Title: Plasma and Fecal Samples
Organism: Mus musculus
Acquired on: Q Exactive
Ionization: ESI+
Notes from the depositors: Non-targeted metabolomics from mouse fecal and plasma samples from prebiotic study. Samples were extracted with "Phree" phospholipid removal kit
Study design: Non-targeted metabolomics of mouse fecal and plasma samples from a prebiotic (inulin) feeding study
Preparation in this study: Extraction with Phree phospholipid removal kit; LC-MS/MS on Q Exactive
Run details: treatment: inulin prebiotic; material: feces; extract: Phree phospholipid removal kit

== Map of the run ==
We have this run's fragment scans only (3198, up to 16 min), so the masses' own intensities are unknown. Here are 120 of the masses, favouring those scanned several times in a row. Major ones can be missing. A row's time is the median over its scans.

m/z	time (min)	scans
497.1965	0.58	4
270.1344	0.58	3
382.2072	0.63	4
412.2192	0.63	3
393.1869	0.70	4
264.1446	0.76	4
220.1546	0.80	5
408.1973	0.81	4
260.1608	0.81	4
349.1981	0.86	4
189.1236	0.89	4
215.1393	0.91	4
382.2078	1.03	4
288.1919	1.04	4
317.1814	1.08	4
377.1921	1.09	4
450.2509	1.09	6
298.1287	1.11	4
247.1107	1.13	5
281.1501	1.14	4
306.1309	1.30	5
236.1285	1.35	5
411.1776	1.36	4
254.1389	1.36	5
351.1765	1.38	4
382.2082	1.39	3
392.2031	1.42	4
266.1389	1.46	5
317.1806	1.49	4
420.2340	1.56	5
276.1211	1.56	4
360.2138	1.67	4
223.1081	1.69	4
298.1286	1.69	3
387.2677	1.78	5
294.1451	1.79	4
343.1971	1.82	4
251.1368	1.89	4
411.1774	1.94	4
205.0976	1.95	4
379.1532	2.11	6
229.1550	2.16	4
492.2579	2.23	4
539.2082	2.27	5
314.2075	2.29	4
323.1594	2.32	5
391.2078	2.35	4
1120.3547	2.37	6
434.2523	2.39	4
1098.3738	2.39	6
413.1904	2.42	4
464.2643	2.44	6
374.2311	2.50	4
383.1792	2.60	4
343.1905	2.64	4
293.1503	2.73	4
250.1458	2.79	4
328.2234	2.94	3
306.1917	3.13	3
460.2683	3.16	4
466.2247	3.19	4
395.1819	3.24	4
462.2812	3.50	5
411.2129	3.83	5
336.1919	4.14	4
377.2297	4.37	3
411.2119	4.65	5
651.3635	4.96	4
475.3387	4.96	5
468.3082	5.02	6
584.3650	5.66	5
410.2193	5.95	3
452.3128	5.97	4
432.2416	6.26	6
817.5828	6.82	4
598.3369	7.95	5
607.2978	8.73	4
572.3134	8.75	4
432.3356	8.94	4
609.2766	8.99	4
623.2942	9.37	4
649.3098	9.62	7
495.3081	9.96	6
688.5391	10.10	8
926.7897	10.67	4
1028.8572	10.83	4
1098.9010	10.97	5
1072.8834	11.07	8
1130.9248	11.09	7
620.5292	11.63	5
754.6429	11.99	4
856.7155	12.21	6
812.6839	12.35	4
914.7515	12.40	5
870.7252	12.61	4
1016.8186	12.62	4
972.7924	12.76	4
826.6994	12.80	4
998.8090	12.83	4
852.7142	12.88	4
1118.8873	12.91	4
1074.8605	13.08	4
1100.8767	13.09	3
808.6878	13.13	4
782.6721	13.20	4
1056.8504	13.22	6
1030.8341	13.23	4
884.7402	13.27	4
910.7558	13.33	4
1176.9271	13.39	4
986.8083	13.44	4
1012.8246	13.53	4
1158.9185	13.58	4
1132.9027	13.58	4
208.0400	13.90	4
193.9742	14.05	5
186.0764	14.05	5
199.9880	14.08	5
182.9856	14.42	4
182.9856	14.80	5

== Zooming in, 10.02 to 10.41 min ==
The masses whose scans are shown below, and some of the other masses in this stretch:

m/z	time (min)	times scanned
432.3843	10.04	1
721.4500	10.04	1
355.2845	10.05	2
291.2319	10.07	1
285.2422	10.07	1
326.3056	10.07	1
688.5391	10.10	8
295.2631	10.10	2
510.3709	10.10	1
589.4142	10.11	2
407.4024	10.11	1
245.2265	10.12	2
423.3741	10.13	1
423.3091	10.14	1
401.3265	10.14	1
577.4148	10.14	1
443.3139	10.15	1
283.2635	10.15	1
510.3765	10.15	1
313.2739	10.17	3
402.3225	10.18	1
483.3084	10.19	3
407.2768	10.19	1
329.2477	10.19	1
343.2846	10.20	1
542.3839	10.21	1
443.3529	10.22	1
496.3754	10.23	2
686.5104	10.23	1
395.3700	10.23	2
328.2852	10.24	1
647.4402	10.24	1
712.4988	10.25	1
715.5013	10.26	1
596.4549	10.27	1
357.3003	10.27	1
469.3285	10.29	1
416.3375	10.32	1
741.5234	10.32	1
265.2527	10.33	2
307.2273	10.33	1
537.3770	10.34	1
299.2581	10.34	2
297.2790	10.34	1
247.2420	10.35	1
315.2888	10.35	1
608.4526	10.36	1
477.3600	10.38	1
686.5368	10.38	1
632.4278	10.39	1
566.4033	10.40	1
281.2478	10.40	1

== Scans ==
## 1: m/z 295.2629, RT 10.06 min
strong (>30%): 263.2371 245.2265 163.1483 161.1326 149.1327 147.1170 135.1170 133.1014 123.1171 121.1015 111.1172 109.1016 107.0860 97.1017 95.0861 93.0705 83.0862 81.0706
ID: C19H35O2+; most likely C19H34O2 as [M+H]+. No structure assigned. Confidence 0.83. Likely class: Fatty Acyls.
Peaks: 263.2371 = C18H31O+ (loss of CH4O); 245.2265 = C18H29+; 163.1483 = C12H19+; 161.1326 = C12H17+; 149.1327 = C11H17+; 147.1170 = C11H15+; 135.1170 = C10H15+; 133.1014 = C10H13+; 123.1171 = C9H15+; 121.1015 = C9H13+; 111.1172 = C8H15+; 109.1016 = C8H13+; 107.0860 = C8H11+; 97.1017 = C7H13+; 95.0861 = C7H11+; 93.0705 = C7H9+; 83.0862 = C6H11+; 81.0706 = C6H9+

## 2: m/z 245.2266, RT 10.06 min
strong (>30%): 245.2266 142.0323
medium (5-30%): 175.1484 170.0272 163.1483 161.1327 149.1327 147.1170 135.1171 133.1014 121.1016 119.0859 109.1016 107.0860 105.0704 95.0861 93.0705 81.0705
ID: Ion formula C18H29+; adduct and structure open. Confidence 1.00.
Chance of each structure for C18H30O [M+H-H2O]+: octadeca-7,9,12,15-tetraen-6-ol, CCC=CCC=CCC=CC=CC(O)CCCCC (0.44); octadeca-3,6,10,12-tetraen-9-ol, CCC=CCC=CCC(O)C=CC=CCCCCC (0.06); octadeca-4,6,9,12-tetraen-3-ol, CCCCCC=CCC=CCC=CC=CC(O)CC (0.04); none of these (0.46)
Peaks: 245.2266 = precursor; 175.1484 = C13H19+ (loss of C5H10); 163.1483 = C12H19+ (loss of C6H10); 161.1327 = C12H17+ (loss of C6H12); 149.1327 = C11H17+ (loss of C7H12); 147.1170 = C11H15+ (loss of C7H14); 135.1171 = C10H15+; 133.1014 = C10H13+; 121.1016 = C9H13+; 119.0859 = C9H11+; 109.1016 = C8H13+; 107.0860 = C8H11+; 105.0704 = C8H9+; 95.0861 = C7H11+; 93.0705 = C7H9+; 81.0705 = C6H9+

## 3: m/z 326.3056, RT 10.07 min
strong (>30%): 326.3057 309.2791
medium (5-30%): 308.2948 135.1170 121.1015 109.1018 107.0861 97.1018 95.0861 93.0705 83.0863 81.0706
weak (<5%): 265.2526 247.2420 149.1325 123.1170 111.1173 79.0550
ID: A weak lead: NAE 18:1, C20H39NO2, [M+H]+. Confidence 0.53.
Peaks: 326.3057 = precursor; 309.2791 = C20H37O2+ (loss of NH3); 308.2948 = C20H38NO+ (loss of H2O); 265.2526 = C18H33O+ (loss of C2H7NO); 247.2420 = C18H31+; 149.1325 = C11H17+; 135.1170 = C10H15+; 123.1170 = C9H15+; 121.1015 = C9H13+; 111.1173 = C8H15+; 109.1018 = C8H13+; 107.0861 = C8H11+; 97.1018 = C7H13+; 95.0861 = C7H11+; 93.0705 = C7H9+; 83.0863 = C6H11+; 81.0706 = C6H9+; 79.0550 = C6H7+

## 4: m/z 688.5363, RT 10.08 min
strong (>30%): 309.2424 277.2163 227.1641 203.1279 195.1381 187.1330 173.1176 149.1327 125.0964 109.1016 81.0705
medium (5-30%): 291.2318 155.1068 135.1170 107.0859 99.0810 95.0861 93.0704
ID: Ranked ion formulas (unconfirmed): C38H74NO9+ 0.79. The first would be C38H73NO9 as [M+H]+. Under C38H74NO9+: fragments: 309.2424 C19H33O3+, 291.2318 C19H31O2+, 277.2163 C18H29O2+, 227.1641 C13H23O3+, 203.1279 C10H19O4+, 195.1381 C12H19O2+, 187.1330 C10H19O3+, 173.1176 C9H17O3+, 155.1068 C9H15O2+, 149.1327 C11H17+, 135.1170 C10H15+, 125.0964 C8H13O+, 109.1016 C8H13+, 107.0859 C8H11+, 99.0810 C6H11O+, 95.0861 C7H11+, 93.0704 C7H9+, 81.0705 C6H9+.

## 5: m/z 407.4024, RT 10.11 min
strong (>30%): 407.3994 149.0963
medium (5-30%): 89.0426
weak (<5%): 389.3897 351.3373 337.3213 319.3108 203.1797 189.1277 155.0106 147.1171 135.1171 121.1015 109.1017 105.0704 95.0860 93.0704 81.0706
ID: Small ions: 149.0963 C10H13O+, 135.1171 C10H15+, 121.1015 C9H13+, 109.1017 C8H13+, 105.0704 C8H9+, 95.0860 C7H11+, 81.0706 C6H9+.

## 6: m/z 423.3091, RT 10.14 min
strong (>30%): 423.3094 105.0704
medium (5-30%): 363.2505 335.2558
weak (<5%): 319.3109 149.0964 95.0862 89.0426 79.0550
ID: Small ions: 149.0964 C10H13O+, 105.0704 C8H9+, 79.0550 C6H7+.

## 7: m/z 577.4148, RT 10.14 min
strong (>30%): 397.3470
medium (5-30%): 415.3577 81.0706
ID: Ranked ion formulas (unconfirmed): C31H63O5P2+ 0.15. Small ions: 81.0706 C6H9+.

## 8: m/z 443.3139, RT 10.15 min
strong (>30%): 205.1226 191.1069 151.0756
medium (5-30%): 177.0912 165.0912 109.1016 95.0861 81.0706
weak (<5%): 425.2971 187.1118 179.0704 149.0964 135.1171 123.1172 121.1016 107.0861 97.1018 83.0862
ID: Tentatively CC(=CCCC1(C)CCc2c(C)c(O)cc(C)c2O1)CCC=C(C)CCCC(C)C(=O)O or a related isomer (C28H42O4, [M+H]+). Confidence 0.51. Likely class: Prenol lipids.
Chance of each structure for C28H42O4 [M+H]+: CC(=CCCC1(C)CCc2c(C)c(O)cc(C)c2O1)CCC=C(C)CCCC(C)C(=O)O (0.08); COc1cc(C)c2c(c1)CCC(C)(CCC=C(C)CCC=C(C)CCCC(C)C(=O)O)O2 (0.08); CC(=CCCC1(C)CCc2cc(O)c(C)c(C)c2O1)CCC=C(C)CCCC(C)C(=O)O (in silico) (0.07); COC(=O)C(C)CCCC(C)=CCCC(C)=CCCC1(C)CCc2cc(O)cc(C)c2O1 (0.04); none of these (0.73)
Peaks: 205.1226 = C13H17O2+; 191.1069 = C12H15O2+; 177.0912 = C11H13O2+; 165.0912 = C10H13O2+; 151.0756 = C9H11O2+; 123.1172 = C9H15+; 121.1016 = C9H13+; 109.1016 = C8H13+; 95.0861 = C7H11+; 83.0862 = C6H11+; 81.0706 = C6H9+

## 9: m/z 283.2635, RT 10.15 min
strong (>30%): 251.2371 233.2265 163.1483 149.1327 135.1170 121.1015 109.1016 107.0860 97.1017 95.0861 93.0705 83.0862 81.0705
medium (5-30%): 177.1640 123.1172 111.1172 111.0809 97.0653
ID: Ion formula C18H35O2+; adduct and structure open. Confidence 1.00. Likely class: Fatty Acyls.
Peaks: 251.2371 = C17H31O+ (loss of CH4O); 233.2265 = C17H29+; 149.1327 = C11H17+; 135.1170 = C10H15+; 123.1172 = C9H15+; 121.1015 = C9H13+; 111.1172 = C8H15+; 111.0809 = C7H11O+; 109.1016 = C8H13+; 107.0860 = C8H11+; 97.1017 = C7H13+; 97.0653 = C6H9O+; 95.0861 = C7H11+; 93.0705 = C7H9+; 83.0862 = C6H11+; 81.0705 = C6H9+

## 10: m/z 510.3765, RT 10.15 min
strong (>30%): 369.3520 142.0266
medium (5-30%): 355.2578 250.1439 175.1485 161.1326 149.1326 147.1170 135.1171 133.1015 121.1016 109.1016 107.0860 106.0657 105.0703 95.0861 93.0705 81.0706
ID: Small ions: 161.1326 C12H17+, 149.1326 C11H17+, 147.1170 C11H15+, 135.1171 C10H15+, 133.1015 C10H13+, 121.1016 C9H13+, 109.1016 C8H13+, 107.0860 C8H11+, 106.0657 C7H8N+, 105.0703 C8H9+, 95.0861 C7H11+, 93.0705 C7H9+, 81.0706 C6H9+.

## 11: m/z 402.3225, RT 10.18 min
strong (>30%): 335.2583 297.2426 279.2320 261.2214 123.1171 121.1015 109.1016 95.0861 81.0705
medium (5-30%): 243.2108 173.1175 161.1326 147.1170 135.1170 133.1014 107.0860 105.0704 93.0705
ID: Ranked ion formulas (unconfirmed): C22H44NO5+ 0.40. Small ions: 161.1326 C12H17+, 147.1170 C11H15+, 135.1170 C10H15+, 133.1014 C10H13+, 123.1171 C9H15+, 121.1015 C9H13+, 109.1016 C8H13+, 107.0860 C8H11+, 105.0704 C8H9+, 95.0861 C7H11+, 93.0705 C7H9+, 81.0705 C6H9+.

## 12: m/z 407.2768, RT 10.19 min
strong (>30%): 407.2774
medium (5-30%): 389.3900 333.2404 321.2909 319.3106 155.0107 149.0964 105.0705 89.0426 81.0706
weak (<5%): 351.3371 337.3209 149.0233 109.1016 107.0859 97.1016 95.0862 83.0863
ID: Ion formula C22H40NaO5+; adduct and structure open. Another ion of the same compound would help confirm this. Confidence 0.94.
Peaks: 407.2774 = precursor; 333.2404 = C19H34NaO3+ (loss of C3H6O2); 149.0964 = C10H13O+; 109.1016 = C8H13+; 107.0859 = C8H11+; 105.0705 = C8H9+; 97.1016 = C7H13+; 95.0862 = C7H11+; 83.0863 = C6H11+; 81.0706 = C6H9+

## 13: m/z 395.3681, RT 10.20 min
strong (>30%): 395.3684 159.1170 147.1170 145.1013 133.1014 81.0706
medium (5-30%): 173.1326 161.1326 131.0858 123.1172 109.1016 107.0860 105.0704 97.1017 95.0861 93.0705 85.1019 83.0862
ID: Best ion formula, uncertain: C29H47+. Confidence 0.88. Likely class: Steroids and steroid derivatives.
Chance of each structure: Ikshusterol, CCC(CCC(C)C1CCC2C3C(O)C=C4CC(O)CCC4(C)C3CCC12C)C(C)C as [M+H-2H2O]+ (0.19); Stigmast-4-ene-3,6-diol, CCC(CCC(C)C1CCC2C3CC(O)C4=CC(O)CCC4(C)C3CCC12C)C(C)C as [M+H-2H2O]+ (0.04); CCC(CCC(C)C1CCC2C3C=CC4=CC=CCC4(C)C3CCC12C)C(C)C as [M+H]+ (0.04); none of these (0.73)
Peaks: 395.3684 = precursor; 173.1326 = C13H17+; 161.1326 = C12H17+; 159.1170 = C12H15+; 147.1170 = C11H15+; 145.1013 = C11H13+; 133.1014 = C10H13+; 131.0858 = C10H11+; 123.1172 = C9H15+; 109.1016 = C8H13+; 107.0860 = C8H11+; 105.0704 = C8H9+; 97.1017 = C7H13+; 95.0861 = C7H11+; 93.0705 = C7H9+; 85.1019 = C6H13+; 83.0862 = C6H11+; 81.0706 = C6H9+

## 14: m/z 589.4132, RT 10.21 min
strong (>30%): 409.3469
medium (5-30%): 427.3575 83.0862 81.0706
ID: Tentatively CCC(C=CC(C)C1CCC2C3C(=O)C=C4CC(OC5OC(CO)C(O)C(O)C5O)CCC4(C)C3CCC12C)C(C)C or a related isomer (C35H56O7, [M+H]+). Confidence 0.51. Likely class: Steroids and steroid derivatives.
Chance of each structure for C35H56O7 [M+H]+: CCC(C=CC(C)C1CCC2C3C(=O)C=C4CC(OC5OC(CO)C(O)C(O)C5O)CCC4(C)C3CCC12C)C(C)C (0.40); COC12CC=C3C(=CCC4(C)C3CCC4C(C)C=CC(C)C(C)C)C1(C)CCC(OC1OC(CO)C(O)C(O)C1O)C2 (0.05); none of these (0.55)
Peaks: 427.3575 = C29H47O2+; 409.3469 = C29H45O+; 83.0862 = C6H11+; 81.0706 = C6H9+

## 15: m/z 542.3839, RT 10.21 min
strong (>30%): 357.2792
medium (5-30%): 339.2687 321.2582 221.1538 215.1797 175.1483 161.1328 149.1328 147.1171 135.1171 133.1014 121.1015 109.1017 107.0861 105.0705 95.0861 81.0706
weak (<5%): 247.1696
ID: C33H52NO5+; most likely C33H48O5 as [M+NH4]+. No structure assigned. Confidence 0.73. Likely class: Steroids and steroid derivatives.
Peaks: 357.2792 = C24H37O2+; 339.2687 = C24H35O+; 321.2582 = C24H33+; 247.1696 = C16H23O2+; 221.1538 = C14H21O2+; 215.1797 = C16H23+; 175.1483 = C13H19+; 161.1328 = C12H17+; 149.1328 = C11H17+; 147.1171 = C11H15+; 135.1171 = C10H15+; 133.1014 = C10H13+; 121.1015 = C9H13+; 109.1017 = C8H13+; 107.0861 = C8H11+; 105.0705 = C8H9+; 95.0861 = C7H11+; 81.0706 = C6H9+

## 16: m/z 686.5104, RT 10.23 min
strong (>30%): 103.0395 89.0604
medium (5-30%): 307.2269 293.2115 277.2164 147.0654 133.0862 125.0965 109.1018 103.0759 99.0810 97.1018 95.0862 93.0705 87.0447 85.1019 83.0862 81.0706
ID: Small ions: 133.0862 C6H13O3+, 125.0965 C8H13O+, 109.1018 C8H13+, 103.0759 C5H11O2+, 103.0395 C4H7O3+, 99.0810 C6H11O+, 97.1018 C7H13+, 95.0862 C7H11+, 93.0705 C7H9+, 89.0604 C4H9O2+, 87.0447 C4H7O2+, 85.1019 C6H13+, 83.0862 C6H11+, 81.0706 C6H9+. Possible markers: 133.0862 (polyethylene glycol unit), 89.0604 (polyethylene glycol unit).

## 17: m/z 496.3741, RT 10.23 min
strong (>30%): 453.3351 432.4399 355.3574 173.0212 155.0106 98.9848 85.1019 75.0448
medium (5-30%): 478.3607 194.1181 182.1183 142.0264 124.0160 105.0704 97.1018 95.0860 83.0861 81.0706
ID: A weak lead: LPE O-20:0, C25H54NO6P, [M+H]+. Confidence 0.56.
Peaks: 453.3351 = C23H50O6P+ (loss of C2H5N); 355.3574 = C23H47O2+; 194.1181 = C11H16NO2+; 182.1183 = C10H16NO2+; 173.0212 = C3H10O6P+; 155.0106 = C3H8O5P+; 142.0264 = C2H9NO4P+; 124.0160 = C2H7NO3P+; 105.0704 = C8H9+; 98.9848 = H4O4P+; 97.1018 = C7H13+; 95.0860 = C7H11+; 85.1019 = C6H13+; 83.0861 = C6H11+; 81.0706 = C6H9+; 75.0448 = C3H7O2+

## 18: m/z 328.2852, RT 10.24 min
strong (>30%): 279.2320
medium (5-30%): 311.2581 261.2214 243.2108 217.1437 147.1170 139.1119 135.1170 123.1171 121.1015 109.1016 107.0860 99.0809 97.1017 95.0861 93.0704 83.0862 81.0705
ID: C19H38NO3+; most likely C19H34O3 as [M+NH4]+. No structure assigned. Confidence 0.91.
Peaks: 311.2581 = C19H35O3+ (loss of NH3); 279.2320 = C18H31O2+; 261.2214 = C18H29O+; 243.2108 = C18H27+; 147.1170 = C11H15+; 139.1119 = C9H15O+; 135.1170 = C10H15+; 123.1171 = C9H15+; 121.1015 = C9H13+; 109.1016 = C8H13+; 107.0860 = C8H11+; 99.0809 = C6H11O+; 97.1017 = C7H13+; 95.0861 = C7H11+; 93.0704 = C7H9+; 83.0862 = C6H11+; 81.0705 = C6H9+

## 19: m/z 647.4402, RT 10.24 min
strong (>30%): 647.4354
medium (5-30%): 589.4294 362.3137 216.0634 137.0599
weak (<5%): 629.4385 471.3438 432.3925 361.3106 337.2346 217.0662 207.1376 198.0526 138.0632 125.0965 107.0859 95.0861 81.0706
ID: Small ions: 125.0965 C8H13O+, 107.0859 C8H11+, 95.0861 C7H11+, 81.0706 C6H9+.

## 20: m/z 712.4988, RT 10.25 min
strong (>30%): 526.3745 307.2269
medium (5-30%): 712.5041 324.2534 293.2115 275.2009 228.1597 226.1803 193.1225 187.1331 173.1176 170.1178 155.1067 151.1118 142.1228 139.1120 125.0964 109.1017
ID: Best ion formula, uncertain: C39H70NO10+. Confidence 0.87.
Peaks: 712.5041 = precursor; 526.3745 = C29H52NO7+; 324.2534 = C19H34NO3+; 307.2269 = C19H31O3+; 293.2115 = C18H29O3+; 275.2009 = C18H27O2+; 228.1597 = C12H22NO3+; 226.1803 = C13H24NO2+; 193.1225 = C12H17O2+; 187.1331 = C10H19O3+; 173.1176 = C9H17O3+; 170.1178 = C9H16NO2+; 155.1067 = C9H15O2+; 151.1118 = C10H15O+; 142.1228 = C8H16NO+; 139.1120 = C9H15O+; 125.0964 = C8H13O+; 109.1017 = C8H13+

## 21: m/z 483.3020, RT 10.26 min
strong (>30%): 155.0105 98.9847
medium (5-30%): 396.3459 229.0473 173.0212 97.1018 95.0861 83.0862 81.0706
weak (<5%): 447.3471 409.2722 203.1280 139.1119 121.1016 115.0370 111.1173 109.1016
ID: Small ions: 97.1018 C7H13+, 95.0861 C7H11+, 83.0862 C6H11+, 81.0706 C6H9+.

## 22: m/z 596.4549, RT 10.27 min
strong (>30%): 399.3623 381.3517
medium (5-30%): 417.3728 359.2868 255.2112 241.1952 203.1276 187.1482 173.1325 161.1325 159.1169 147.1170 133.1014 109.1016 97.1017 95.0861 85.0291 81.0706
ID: Small ions: 173.1325 C13H17+, 161.1325 C12H17+, 159.1169 C12H15+, 147.1170 C11H15+, 133.1014 C10H13+, 109.1016 C8H13+, 97.1017 C7H13+, 95.0861 C7H11+, 85.0291 C4H5O2+, 81.0706 C6H9+.

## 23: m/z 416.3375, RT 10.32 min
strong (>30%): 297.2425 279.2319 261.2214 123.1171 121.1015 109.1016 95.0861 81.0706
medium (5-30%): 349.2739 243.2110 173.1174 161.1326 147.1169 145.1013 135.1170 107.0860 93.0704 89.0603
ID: Ranked ion formulas (unconfirmed): C23H46NO5+ 0.62. Under C23H46NO5+: fragments: 349.2739 C22H37O3+, 297.2425 C18H33O3+, 173.1174 C9H17O3+, 161.1326 C12H17+, 147.1169 C11H15+, 145.1013 C11H13+, 135.1170 C10H15+, 123.1171 C9H15+, 121.1015 C9H13+, 109.1016 C8H13+, 107.0860 C8H11+, 95.0861 C7H11+, 93.0704 C7H9+, 81.0706 C6H9+.

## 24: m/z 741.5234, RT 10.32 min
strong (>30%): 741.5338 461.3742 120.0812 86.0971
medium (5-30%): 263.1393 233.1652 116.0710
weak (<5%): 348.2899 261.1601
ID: Small ions: 120.0812 C8H10N+, 116.0710 C5H10NO2+, 86.0971 C5H12N+. Possible markers: 120.0812 (phenylalanine immonium), 86.0971 (leucine or isoleucine immonium).

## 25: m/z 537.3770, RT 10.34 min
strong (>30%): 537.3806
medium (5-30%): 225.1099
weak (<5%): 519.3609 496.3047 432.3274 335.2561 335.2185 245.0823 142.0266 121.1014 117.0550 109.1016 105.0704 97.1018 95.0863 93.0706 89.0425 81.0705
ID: Ranked ion formulas (unconfirmed): C29H54NaO7+ 0.13. Small ions: 121.1014 C9H13+, 117.0550 C5H9O3+, 109.1016 C8H13+, 105.0704 C8H9+, 97.1018 C7H13+, 95.0863 C7H11+, 93.0706 C7H9+, 81.0705 C6H9+.

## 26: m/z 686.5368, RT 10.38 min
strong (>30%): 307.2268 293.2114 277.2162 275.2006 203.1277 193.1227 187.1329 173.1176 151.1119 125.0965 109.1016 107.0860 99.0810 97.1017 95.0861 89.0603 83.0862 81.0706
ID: Small ions: 173.1176 C9H17O3+, 151.1119 C10H15O+, 125.0965 C8H13O+, 109.1016 C8H13+, 107.0860 C8H11+, 99.0810 C6H11O+, 97.1017 C7H13+, 95.0861 C7H11+, 89.0603 C4H9O2+, 83.0862 C6H11+, 81.0706 C6H9+. Possible markers: 89.0603 (polyethylene glycol unit).

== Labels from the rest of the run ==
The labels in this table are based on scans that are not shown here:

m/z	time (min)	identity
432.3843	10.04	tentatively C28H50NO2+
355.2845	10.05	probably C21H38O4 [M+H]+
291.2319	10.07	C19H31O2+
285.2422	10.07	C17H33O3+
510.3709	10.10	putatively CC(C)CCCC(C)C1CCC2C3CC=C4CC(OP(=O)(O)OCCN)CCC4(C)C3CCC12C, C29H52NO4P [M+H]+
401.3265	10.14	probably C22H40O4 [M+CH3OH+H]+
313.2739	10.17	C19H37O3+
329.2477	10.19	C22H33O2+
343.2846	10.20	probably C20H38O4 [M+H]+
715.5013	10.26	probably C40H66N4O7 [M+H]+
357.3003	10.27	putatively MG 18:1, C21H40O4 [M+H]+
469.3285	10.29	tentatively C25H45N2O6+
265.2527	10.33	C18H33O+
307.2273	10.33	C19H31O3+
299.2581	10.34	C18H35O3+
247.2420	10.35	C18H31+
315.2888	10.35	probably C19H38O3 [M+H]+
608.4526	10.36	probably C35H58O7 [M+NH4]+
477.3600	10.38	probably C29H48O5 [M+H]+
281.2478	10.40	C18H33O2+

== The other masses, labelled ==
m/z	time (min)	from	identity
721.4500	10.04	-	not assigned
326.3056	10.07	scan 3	tentatively NAE 18:1, C20H39NO2 [M+H]+
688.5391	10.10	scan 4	not assigned
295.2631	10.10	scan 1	probably C19H34O2 [M+H]+
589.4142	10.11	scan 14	tentatively CCC(C=CC(C)C1CCC2C3C(=O)C=C4CC(OC5OC(CO)C(O)C(O)C5O)CCC4(C)C3CCC12C)C(C)C or an isomer, C35H56O7 [M+H]+
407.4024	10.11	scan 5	not assigned
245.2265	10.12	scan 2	C18H29+
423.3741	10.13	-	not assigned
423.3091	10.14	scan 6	not assigned
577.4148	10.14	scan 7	not assigned
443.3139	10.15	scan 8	tentatively CC(=CCCC1(C)CCc2c(C)c(O)cc(C)c2O1)CCC=C(C)CCCC(C)C(=O)O or an isomer, C28H42O4 [M+H]+
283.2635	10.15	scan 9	C18H35O2+
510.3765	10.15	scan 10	not assigned
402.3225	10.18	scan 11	not assigned
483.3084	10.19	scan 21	not assigned
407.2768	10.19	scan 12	probably C22H40NaO5+
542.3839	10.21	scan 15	probably C33H48O5 [M+NH4]+
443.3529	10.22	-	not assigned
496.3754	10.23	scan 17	tentatively LPE O-20:0, C25H54NO6P [M+H]+
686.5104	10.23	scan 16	not assigned
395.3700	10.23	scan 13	tentatively C29H47+
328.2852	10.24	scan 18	probably C19H34O3 [M+NH4]+
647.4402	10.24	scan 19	not assigned
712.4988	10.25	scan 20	tentatively C39H70NO10+
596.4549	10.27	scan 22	not assigned
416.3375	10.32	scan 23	not assigned
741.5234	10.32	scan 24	not assigned
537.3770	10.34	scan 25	not assigned
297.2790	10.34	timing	probably [M+H-H2O]+ of the molecule that gives 315.2888 (C19H38O3)
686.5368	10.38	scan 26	not assigned
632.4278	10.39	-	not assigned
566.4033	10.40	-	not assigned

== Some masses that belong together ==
- At 10.35 min, 2 masses probably come from one molecule, C19H38O3: 315.2888 [M+H]+ and 297.2790 [M+H-H2O]+.